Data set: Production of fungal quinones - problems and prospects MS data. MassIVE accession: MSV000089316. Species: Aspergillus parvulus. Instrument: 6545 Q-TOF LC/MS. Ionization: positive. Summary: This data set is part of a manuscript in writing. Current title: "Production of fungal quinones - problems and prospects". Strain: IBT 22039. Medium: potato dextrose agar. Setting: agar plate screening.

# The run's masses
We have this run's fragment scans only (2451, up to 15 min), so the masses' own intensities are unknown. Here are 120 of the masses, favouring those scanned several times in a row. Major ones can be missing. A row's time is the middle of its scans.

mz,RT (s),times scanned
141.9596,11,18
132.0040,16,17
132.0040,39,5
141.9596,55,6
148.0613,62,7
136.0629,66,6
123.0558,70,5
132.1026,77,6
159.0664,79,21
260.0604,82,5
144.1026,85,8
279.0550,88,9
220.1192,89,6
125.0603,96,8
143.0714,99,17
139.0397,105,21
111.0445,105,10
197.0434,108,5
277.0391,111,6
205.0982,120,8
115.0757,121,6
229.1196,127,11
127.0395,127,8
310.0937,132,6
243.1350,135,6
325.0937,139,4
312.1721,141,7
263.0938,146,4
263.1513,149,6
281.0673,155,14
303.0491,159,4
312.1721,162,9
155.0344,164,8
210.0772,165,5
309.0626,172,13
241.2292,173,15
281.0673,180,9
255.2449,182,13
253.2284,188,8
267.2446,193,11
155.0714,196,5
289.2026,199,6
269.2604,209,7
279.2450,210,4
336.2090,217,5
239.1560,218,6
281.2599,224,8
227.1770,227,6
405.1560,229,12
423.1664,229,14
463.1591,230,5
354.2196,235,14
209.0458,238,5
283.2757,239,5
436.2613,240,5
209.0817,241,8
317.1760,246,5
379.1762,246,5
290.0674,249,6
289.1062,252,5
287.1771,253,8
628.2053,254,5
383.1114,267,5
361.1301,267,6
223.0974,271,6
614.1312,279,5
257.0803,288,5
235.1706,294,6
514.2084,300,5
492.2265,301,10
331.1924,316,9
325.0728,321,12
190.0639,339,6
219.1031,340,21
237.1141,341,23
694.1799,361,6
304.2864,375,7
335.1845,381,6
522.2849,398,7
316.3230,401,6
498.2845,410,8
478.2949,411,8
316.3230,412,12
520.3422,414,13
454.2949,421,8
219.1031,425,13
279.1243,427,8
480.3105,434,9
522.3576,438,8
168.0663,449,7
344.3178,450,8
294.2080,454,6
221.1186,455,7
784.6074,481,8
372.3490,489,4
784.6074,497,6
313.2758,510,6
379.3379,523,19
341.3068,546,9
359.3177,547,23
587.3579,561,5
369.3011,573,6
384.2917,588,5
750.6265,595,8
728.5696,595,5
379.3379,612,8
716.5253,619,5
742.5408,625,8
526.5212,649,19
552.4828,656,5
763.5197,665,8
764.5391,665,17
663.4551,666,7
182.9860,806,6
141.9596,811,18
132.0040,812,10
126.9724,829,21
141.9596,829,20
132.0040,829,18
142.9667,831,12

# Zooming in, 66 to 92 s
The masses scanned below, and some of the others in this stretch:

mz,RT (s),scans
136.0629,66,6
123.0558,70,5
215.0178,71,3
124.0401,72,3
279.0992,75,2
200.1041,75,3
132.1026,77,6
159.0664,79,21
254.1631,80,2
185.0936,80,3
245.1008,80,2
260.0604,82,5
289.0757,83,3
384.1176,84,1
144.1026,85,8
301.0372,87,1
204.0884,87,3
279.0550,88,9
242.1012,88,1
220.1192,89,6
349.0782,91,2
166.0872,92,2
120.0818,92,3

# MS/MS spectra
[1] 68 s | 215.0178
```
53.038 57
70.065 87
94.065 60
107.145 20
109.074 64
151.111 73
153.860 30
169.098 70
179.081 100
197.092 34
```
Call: Fragments with one fitting formula: 53.038 C4H5+.

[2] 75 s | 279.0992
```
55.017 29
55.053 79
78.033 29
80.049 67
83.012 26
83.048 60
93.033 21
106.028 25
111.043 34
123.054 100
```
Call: Best ion formula, uncertain: C13H15N2O5+.
Annotated peaks: 55.017 C3H3O+; 55.053 C4H7+; 78.033 C5H4N+; 80.049 C5H6N+; 83.012 C4H3O2+; 83.048 C5H7O+; 93.033 C6H5O+; 106.028 C6H4NO+; 111.043 C6H7O2+; 123.054 C6H7N2O+

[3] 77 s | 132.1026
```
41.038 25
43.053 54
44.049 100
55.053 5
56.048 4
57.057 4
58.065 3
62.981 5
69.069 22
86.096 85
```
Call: [M+H]+ of C6H13NO2; a weak lead is Isoleucine, CCC(C)C(N)C(=O)O or something close to it.
Annotated peaks: 41.038 C3H5+ (loss of C3H9NO2); 43.053 C3H7+ (loss of C3H7NO2); 44.049 C2H6N+ (loss of C4H8O2); 55.053 C4H7+ (loss of C2H7NO2); 69.069 C5H9+ (loss of CH5NO2); 86.096 C5H12N+ (loss of CH2O2)

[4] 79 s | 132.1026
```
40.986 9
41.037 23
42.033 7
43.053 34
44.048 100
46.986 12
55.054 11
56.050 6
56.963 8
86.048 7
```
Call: Ion C6H14NO2+, likely [M+H]+ of C6H13NO2; structure open. Likely class: Carboxylic acids and derivatives.
Annotated peaks: 41.037 C3H5+ (loss of C3H9NO2); 42.033 C2H4N+ (loss of C4H10O2); 43.053 C3H7+ (loss of C3H7NO2); 44.048 C2H6N+ (loss of C4H8O2); 55.054 C4H7+ (loss of C2H7NO2); 56.050 C3H6N+ (loss of C3H8O2)
Ranked candidates for C6H13NO2 [M+H]+: Leucine, CC(C)CC(N)C(=O)O, p=46%; not listed, p=54%

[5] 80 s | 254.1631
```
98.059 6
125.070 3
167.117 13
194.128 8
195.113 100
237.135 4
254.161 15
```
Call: [M+H]+ of C11H19N5O2; a weak lead is Verpacamide A, NC(N)=NCCCC1NC(=O)C2CCCN2C1=O or something close to it. Likely class: Carboxylic acids and derivatives.
Annotated peaks: 98.059 C5H8NO+; 167.117 C9H15N2O+ (loss of C2H5N3O); 194.128 C10H16N3O+ (loss of CH4N2O); 195.113 C10H15N2O2+ (loss of CH5N3); 254.161 C11H20N5O2+ precursor

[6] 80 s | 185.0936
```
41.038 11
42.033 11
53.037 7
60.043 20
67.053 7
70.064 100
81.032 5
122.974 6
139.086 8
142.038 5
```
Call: Ion C8H13N2O3+, likely [M+H]+ of C8H12N2O3; structure open.
Annotated peaks: 41.038 C3H5+; 42.033 C2H4N+; 53.037 C4H5+; 60.043 C2H6NO+; 67.053 C5H7+; 70.064 C4H8N+; 81.032 C5H5O+; 139.086 C7H11N2O+ (loss of CH2O2)

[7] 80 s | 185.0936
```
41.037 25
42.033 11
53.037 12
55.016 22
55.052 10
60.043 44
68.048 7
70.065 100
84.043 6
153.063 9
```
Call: Ion C8H13N2O3+, likely [M+H]+ of C8H12N2O3; structure open.
Annotated peaks: 42.033 C2H4N+; 53.037 C4H5+; 60.043 C2H6NO+; 68.048 C4H6N+; 70.065 C4H8N+; 84.043 C4H6NO+

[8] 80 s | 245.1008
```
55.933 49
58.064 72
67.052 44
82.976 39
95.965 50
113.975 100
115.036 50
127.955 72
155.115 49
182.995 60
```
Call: Fragments with one fitting formula: 58.064 C3H8N+.

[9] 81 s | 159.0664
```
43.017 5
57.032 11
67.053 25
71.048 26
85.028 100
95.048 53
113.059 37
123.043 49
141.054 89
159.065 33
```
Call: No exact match. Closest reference: adipic acid, O=C(O)CCCCC(=O)O ([M+H]+ 147.0652), shifted by +12.0000 (+C). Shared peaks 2, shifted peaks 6. Formula C7H10O4, [M+H]+. Treat the relationship as a lead only.
Annotated peaks: 57.032 C3H5O+; 67.053 C5H7+ (loss of C2H4O4); 71.048 C4H7O+ (loss of C3H4O3); 85.028 C4H5O2+ (loss of C3H6O2); 95.048 C6H7O+ (loss of CH2O2 + H2O); 113.059 C6H9O2+ (loss of CH2O2); 123.043 C7H7O2+ (loss of 2 H2O); 141.054 C7H9O3+ (loss of H2O); 159.065 C7H11O4+ precursor

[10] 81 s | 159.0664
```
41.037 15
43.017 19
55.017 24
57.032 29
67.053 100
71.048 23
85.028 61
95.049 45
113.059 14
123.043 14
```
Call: Composition C7H11O4+; not identified further.
Annotated peaks: 41.037 C3H5+; 43.017 C2H3O+; 55.017 C3H3O+; 57.032 C3H5O+; 67.053 C5H7+ (loss of C2H4O4); 71.048 C4H7O+ (loss of C3H4O3); 85.028 C4H5O2+ (loss of C3H6O2); 95.049 C6H7O+ (loss of CH2O2 + H2O); 113.059 C6H9O2+ (loss of CH2O2); 123.043 C7H7O2+ (loss of 2 H2O)

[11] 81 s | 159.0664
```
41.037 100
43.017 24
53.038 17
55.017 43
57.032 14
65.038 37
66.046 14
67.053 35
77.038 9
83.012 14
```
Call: Ion C7H11O4+, likely [M+H]+ of C7H10O4; structure open.
Annotated peaks: 41.037 C3H5+; 43.017 C2H3O+; 53.038 C4H5+; 55.017 C3H3O+; 57.032 C3H5O+; 65.038 C5H5+ (loss of C2H6O4); 67.053 C5H7+ (loss of C2H4O4); 77.038 C6H5+; 83.012 C4H3O2+ (loss of C3H8O2)

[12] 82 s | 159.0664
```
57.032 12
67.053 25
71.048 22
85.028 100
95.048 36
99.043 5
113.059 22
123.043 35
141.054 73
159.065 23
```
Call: Ion C7H11O4+, likely [M+H]+ of C7H10O4; structure open.
Annotated peaks: 57.032 C3H5O+; 67.053 C5H7+ (loss of C2H4O4); 71.048 C4H7O+ (loss of C3H4O3); 85.028 C4H5O2+ (loss of C3H6O2); 95.048 C6H7O+ (loss of CH2O2 + H2O); 99.043 C5H7O2+ (loss of C2H4O2); 113.059 C6H9O2+ (loss of CH2O2); 123.043 C7H7O2+ (loss of 2 H2O); 141.054 C7H9O3+ (loss of H2O); 159.065 C7H11O4+ precursor

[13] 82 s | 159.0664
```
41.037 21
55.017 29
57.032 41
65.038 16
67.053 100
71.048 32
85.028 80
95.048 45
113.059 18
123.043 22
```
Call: Ion C7H11O4+, likely [M+H]+ of C7H10O4; structure open.
Annotated peaks: 41.037 C3H5+; 55.017 C3H3O+; 57.032 C3H5O+; 65.038 C5H5+ (loss of C2H6O4); 67.053 C5H7+ (loss of C2H4O4); 71.048 C4H7O+ (loss of C3H4O3); 85.028 C4H5O2+ (loss of C3H6O2); 95.048 C6H7O+ (loss of CH2O2 + H2O); 113.059 C6H9O2+ (loss of CH2O2); 123.043 C7H7O2+ (loss of 2 H2O)

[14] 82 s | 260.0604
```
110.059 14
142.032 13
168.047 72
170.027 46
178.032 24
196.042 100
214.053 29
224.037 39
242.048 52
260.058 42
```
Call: Composition C10H14NO5S+; not identified further.
Annotated peaks: 110.059 C6H8NO+; 142.032 C6H8NOS+; 168.047 C8H10NOS+ (loss of C2H4O4); 170.027 C7H8NO2S+ (loss of C3H6O3); 178.032 C9H8NOS+; 196.042 C9H10NO2S+ (loss of CH2O2 + H2O); 214.053 C9H12NO3S+ (loss of CH2O2); 224.037 C10H10NO3S+ (loss of 2 H2O); 242.048 C10H12NO4S+ (loss of H2O); 260.058 C10H14NO5S+ precursor

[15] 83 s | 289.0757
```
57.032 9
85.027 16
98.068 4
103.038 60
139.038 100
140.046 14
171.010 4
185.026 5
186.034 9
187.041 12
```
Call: Fragments with one fitting formula: 85.027 C4H5O2+, 57.032 C3H5O+.

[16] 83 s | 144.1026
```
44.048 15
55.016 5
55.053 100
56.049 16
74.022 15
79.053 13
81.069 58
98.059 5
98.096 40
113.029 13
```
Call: Composition C7H14NO2+; not identified further. Likely class: Carboxylic acids and derivatives.
Annotated peaks: 44.048 C2H6N+; 55.016 C3H3O+ (loss of C4H11NO); 55.053 C4H7+ (loss of C3H7NO2); 56.049 C3H6N+ (loss of C4H8O2); 74.022 C2H4NO2+ (loss of C5H10); 79.053 C6H7+; 81.069 C6H9+ (loss of CH5NO2); 98.059 C5H8NO+ (loss of C2H6O); 98.096 C6H12N+ (loss of CH2O2)

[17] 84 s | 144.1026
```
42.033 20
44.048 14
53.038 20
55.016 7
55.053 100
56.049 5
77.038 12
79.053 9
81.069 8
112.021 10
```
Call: Composition C7H14NO2+; not identified further.
Annotated peaks: 42.033 C2H4N+; 44.048 C2H6N+; 53.038 C4H5+ (loss of C3H9NO2); 55.053 C4H7+ (loss of C3H7NO2); 56.049 C3H6N+ (loss of C4H8O2); 77.038 C6H5+; 79.053 C6H7+; 81.069 C6H9+ (loss of CH5NO2)

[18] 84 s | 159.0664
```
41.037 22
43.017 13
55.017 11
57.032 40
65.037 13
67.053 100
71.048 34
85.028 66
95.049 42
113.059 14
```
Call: Composition C7H11O4+; not identified further.
Annotated peaks: 41.037 C3H5+; 43.017 C2H3O+; 55.017 C3H3O+; 57.032 C3H5O+; 65.037 C5H5+ (loss of C2H6O4); 67.053 C5H7+ (loss of C2H4O4); 71.048 C4H7O+ (loss of C3H4O3); 85.028 C4H5O2+ (loss of C3H6O2); 95.049 C6H7O+ (loss of CH2O2 + H2O); 113.059 C6H9O2+ (loss of CH2O2)

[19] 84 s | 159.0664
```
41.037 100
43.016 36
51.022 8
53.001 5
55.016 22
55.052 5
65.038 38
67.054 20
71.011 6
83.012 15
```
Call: Ion C7H11O4+, likely [M+H]+ of C7H10O4; structure open.
Annotated peaks: 41.037 C3H5+; 43.016 C2H3O+; 51.022 C4H3+; 65.038 C5H5+ (loss of C2H6O4); 67.054 C5H7+ (loss of C2H4O4); 71.011 C3H3O2+ (loss of C4H8O2); 83.012 C4H3O2+ (loss of C3H8O2)

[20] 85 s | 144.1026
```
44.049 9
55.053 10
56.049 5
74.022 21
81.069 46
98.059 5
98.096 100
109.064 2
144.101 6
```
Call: Composition C7H14NO2+; not identified further. Likely class: Carboxylic acids and derivatives.
Annotated peaks: 44.049 C2H6N+; 55.053 C4H7+ (loss of C3H7NO2); 56.049 C3H6N+ (loss of C4H8O2); 74.022 C2H4NO2+ (loss of C5H10); 81.069 C6H9+ (loss of CH5NO2); 98.059 C5H8NO+ (loss of C2H6O); 98.096 C6H12N+ (loss of CH2O2); 144.101 C7H14NO2+ precursor

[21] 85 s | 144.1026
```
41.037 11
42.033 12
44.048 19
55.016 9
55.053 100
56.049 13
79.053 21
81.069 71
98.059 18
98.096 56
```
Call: Composition C7H14NO2+; not identified further. Likely class: Carboxylic acids and derivatives.
Annotated peaks: 42.033 C2H4N+; 44.048 C2H6N+; 55.053 C4H7+ (loss of C3H7NO2); 56.049 C3H6N+ (loss of C4H8O2); 79.053 C6H7+; 81.069 C6H9+ (loss of CH5NO2); 98.059 C5H8NO+ (loss of C2H6O); 98.096 C6H12N+ (loss of CH2O2)

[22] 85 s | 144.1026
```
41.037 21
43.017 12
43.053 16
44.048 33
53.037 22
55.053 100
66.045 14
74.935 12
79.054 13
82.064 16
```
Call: Composition C7H14NO2+; not identified further.
Annotated peaks: 43.017 C2H3O+; 44.048 C2H6N+; 53.037 C4H5+ (loss of C3H9NO2); 55.053 C4H7+ (loss of C3H7NO2); 79.054 C6H7+; 82.064 C5H8N+ (loss of C2H6O2)

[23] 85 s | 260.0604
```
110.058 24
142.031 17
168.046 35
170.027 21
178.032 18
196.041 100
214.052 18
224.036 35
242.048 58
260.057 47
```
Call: Composition C10H14NO5S+; not identified further.
Annotated peaks: 110.058 C6H8NO+; 142.031 C6H8NOS+; 168.046 C8H10NOS+ (loss of C2H4O4); 170.027 C7H8NO2S+ (loss of C3H6O3); 196.041 C9H10NO2S+ (loss of CH2O2 + H2O); 214.052 C9H12NO3S+ (loss of CH2O2); 224.036 C10H10NO3S+ (loss of 2 H2O); 242.048 C10H12NO4S+ (loss of H2O); 260.057 C10H14NO5S+ precursor

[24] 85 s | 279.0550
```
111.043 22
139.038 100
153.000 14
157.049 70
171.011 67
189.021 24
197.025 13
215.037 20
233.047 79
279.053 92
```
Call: Ion C10H15O7S+, likely [M+H]+ of C10H14O7S; structure open.
Annotated peaks: 111.043 C6H7O2+; 139.038 C7H7O3+; 153.000 C7H5O2S+; 157.049 C7H9O4+; 189.021 C7H9O4S+ (loss of C3H6O3); 197.025 C9H9O3S+; 233.047 C9H13O5S+ (loss of CH2O2); 279.053 C10H15O7S+ precursor
Ranked candidates for C10H14O7S [M+H]+: O=C(O)C(O)CSCC1=CC(O)C(O)C(O)C1=O (in silico), p=9%; O=C(O)C(O)CSCC1C(=O)C(O)CC1C(=O)O (in silico), p=4%; not listed, p=87%

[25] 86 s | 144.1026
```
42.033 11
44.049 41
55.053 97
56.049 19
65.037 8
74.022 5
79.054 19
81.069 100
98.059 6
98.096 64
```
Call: Composition C7H14NO2+; not identified further.
Annotated peaks: 42.033 C2H4N+; 44.049 C2H6N+; 55.053 C4H7+ (loss of C3H7NO2); 56.049 C3H6N+ (loss of C4H8O2); 74.022 C2H4NO2+ (loss of C5H10); 79.054 C6H7+; 81.069 C6H9+ (loss of CH5NO2); 98.059 C5H8NO+ (loss of C2H6O); 98.096 C6H12N+ (loss of CH2O2)

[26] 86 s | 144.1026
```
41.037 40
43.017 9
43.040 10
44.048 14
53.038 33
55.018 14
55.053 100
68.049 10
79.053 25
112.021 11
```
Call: Composition C7H14NO2+; not identified further.
Annotated peaks: 43.017 C2H3O+; 44.048 C2H6N+; 53.038 C4H5+ (loss of C3H9NO2); 55.018 C3H3O+ (loss of C4H11NO); 55.053 C4H7+ (loss of C3H7NO2); 68.049 C4H6N+ (loss of C3H8O2); 79.053 C6H7+

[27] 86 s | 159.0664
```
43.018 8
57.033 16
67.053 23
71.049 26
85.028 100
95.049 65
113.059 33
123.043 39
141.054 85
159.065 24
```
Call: Ion C7H11O4+, likely [M+H]+ of C7H10O4; structure open.
Annotated peaks: 43.018 C2H3O+; 57.033 C3H5O+; 67.053 C5H7+ (loss of C2H4O4); 71.049 C4H7O+ (loss of C3H4O3); 85.028 C4H5O2+ (loss of C3H6O2); 95.049 C6H7O+ (loss of CH2O2 + H2O); 113.059 C6H9O2+ (loss of CH2O2); 123.043 C7H7O2+ (loss of 2 H2O); 141.054 C7H9O3+ (loss of H2O); 159.065 C7H11O4+ precursor

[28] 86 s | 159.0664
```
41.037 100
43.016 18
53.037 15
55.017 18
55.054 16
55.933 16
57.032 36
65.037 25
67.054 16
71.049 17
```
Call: Ion C7H11O4+, likely [M+H]+ of C7H10O4; structure open.
Annotated peaks: 41.037 C3H5+; 53.037 C4H5+; 55.017 C3H3O+; 55.054 C4H7+; 65.037 C5H5+ (loss of C2H6O4); 67.054 C5H7+ (loss of C2H4O4); 71.049 C4H7O+ (loss of C3H4O3)

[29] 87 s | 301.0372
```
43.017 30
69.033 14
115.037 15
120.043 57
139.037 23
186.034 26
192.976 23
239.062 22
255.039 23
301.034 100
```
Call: Comes out with scan 24, and the two masses fit one molecule, C10H14O7S, as [M+H]+ there and [M+Na]+ here. The ion is then C10H14NaO7S+.

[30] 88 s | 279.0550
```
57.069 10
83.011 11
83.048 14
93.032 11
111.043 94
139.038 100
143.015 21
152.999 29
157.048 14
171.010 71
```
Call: Ion C10H15O7S+, likely [M+H]+ of C10H14O7S; structure open.
Annotated peaks: 57.069 C4H9+; 83.011 C4H3O2+; 83.048 C5H7O+; 93.032 C6H5O+; 111.043 C6H7O2+; 139.038 C7H7O3+; 143.015 C6H7O2S+; 152.999 C7H5O2S+; 157.048 C7H9O4+; 171.010 C7H7O3S+

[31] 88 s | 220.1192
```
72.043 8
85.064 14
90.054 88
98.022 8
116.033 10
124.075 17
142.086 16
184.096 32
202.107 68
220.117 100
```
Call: [M+H]+ of pantothenic acid (C9H17NO5); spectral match. CC(C)(CO)C(O)C(=O)NCCC(=O)O A positional isomer or stereoisomer could give the same spectrum.
Annotated peaks: 72.043 C3H6NO+; 85.064 C5H9O+; 90.054 C3H8NO2+; 116.033 C4H6NO3+ from *C(=O)NCCC(=O)O; 124.075 C7H10NO+; 142.086 C7H12NO2+ (loss of C2H6O3); 184.096 C9H14NO3+ (loss of 2 H2O); 202.107 C9H16NO4+ (loss of H2O); 220.117 C9H18NO5+ precursor

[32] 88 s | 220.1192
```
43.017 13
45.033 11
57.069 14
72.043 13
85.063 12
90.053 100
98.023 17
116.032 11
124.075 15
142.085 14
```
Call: [M+H]+ of pantothenic acid (C9H17NO5); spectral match. CC(C)(CO)C(O)C(=O)NCCC(=O)O.
Annotated peaks: 43.017 C2H3O+; 45.033 C2H5O+; 57.069 C4H9+; 72.043 C3H6NO+; 85.063 C5H9O+; 90.053 C3H8NO2+; 98.023 C4H4NO2+; 116.032 C4H6NO3+ from *C(=O)NCCC(=O)O; 124.075 C7H10NO+; 142.085 C7H12NO2+ (loss of C2H6O3)

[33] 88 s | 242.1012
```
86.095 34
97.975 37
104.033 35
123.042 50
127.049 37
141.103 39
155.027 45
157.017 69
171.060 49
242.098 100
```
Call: Elutes with scan 31, and the two masses fit one molecule, C9H17NO5, as [M+H]+ there and [M+Na]+ here. So this ion is probably C9H17NNaO5+.

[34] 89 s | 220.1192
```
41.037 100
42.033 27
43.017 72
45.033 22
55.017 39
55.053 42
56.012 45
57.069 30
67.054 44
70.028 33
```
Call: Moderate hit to pantothenic acid, CC(C)(CO)C(O)C(=O)NCCC(=O)O; C9H17NO5 as [M+H]+. The formula is firmer than the structure. Class: Organic oxygen compounds / Organooxygen compounds.
Annotated peaks: 41.037 C3H5+; 42.033 C2H4N+; 43.017 C2H3O+; 45.033 C2H5O+; 55.017 C3H3O+; 56.012 C2H2NO+; 57.069 C4H9+; 67.054 C5H7+; 70.028 C3H4NO+

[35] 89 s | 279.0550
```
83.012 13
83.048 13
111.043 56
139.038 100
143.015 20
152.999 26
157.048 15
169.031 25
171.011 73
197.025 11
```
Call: Ion C10H15O7S+, likely [M+H]+ of C10H14O7S; structure open.
Annotated peaks: 83.012 C4H3O2+; 83.048 C5H7O+; 111.043 C6H7O2+; 139.038 C7H7O3+; 143.015 C6H7O2S+; 152.999 C7H5O2S+; 157.048 C7H9O4+; 169.031 C8H9O2S+; 171.011 C7H7O3S+; 197.025 C9H9O3S+

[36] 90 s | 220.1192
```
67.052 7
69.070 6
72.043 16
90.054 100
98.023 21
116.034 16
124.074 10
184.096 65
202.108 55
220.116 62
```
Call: Level 2: pantothenic acid | C9H17NO5 | [M+H]+ | CC(C)(CO)C(O)C(=O)NCCC(=O)O. Compound class: Organic oxygen compounds > Organooxygen compounds.
Annotated peaks: 72.043 C3H6NO+; 90.054 C3H8NO2+; 98.023 C4H4NO2+; 116.034 C4H6NO3+ from *C(=O)NCCC(=O)O; 124.074 C7H10NO+; 184.096 C9H14NO3+ (loss of 2 H2O); 220.116 C9H18NO5+ precursor

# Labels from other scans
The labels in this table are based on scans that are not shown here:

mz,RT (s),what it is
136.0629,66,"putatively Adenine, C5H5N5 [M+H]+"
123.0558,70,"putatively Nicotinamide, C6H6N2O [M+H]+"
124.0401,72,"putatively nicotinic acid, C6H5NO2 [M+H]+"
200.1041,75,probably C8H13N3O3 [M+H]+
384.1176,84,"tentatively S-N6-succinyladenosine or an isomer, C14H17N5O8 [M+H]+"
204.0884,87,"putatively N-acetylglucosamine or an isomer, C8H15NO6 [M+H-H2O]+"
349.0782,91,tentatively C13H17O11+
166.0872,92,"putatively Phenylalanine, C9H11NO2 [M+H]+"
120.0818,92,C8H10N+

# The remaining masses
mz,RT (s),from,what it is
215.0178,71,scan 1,no label
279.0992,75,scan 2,tentatively C13H15N2O5+
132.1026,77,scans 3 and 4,"tentatively Isoleucine or an isomer, C6H13NO2 [M+H]+"
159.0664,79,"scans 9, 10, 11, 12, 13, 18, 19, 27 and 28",probably C7H10O4 [M+H]+
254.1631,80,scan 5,"tentatively Verpacamide A or an isomer, C11H19N5O2 [M+H]+"
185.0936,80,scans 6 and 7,probably C8H12N2O3 [M+H]+
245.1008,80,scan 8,no label
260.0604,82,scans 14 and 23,C10H14NO5S+
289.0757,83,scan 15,no label
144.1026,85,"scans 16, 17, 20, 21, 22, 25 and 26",C7H14NO2+
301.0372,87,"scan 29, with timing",probably [M+Na]+ of the molecule that gives 279.0550 (C10H14O7S)
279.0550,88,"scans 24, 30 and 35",probably C10H14O7S [M+H]+
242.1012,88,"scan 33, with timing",probably [M+Na]+ of the molecule that gives 220.1192 (putatively pantothenic acid)
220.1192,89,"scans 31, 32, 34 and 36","putatively pantothenic acid, C9H17NO5 [M+H]+"

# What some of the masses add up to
- At 88 s, 2 masses probably come from one molecule, C10H14O7S: 279.0550 [M+H]+ and 301.0372 [M+Na]+.
- At 89 s, 2 masses probably come from one molecule, putatively pantothenic acid (C9H17NO5): 220.1192 [M+H]+ and 242.1012 [M+Na]+.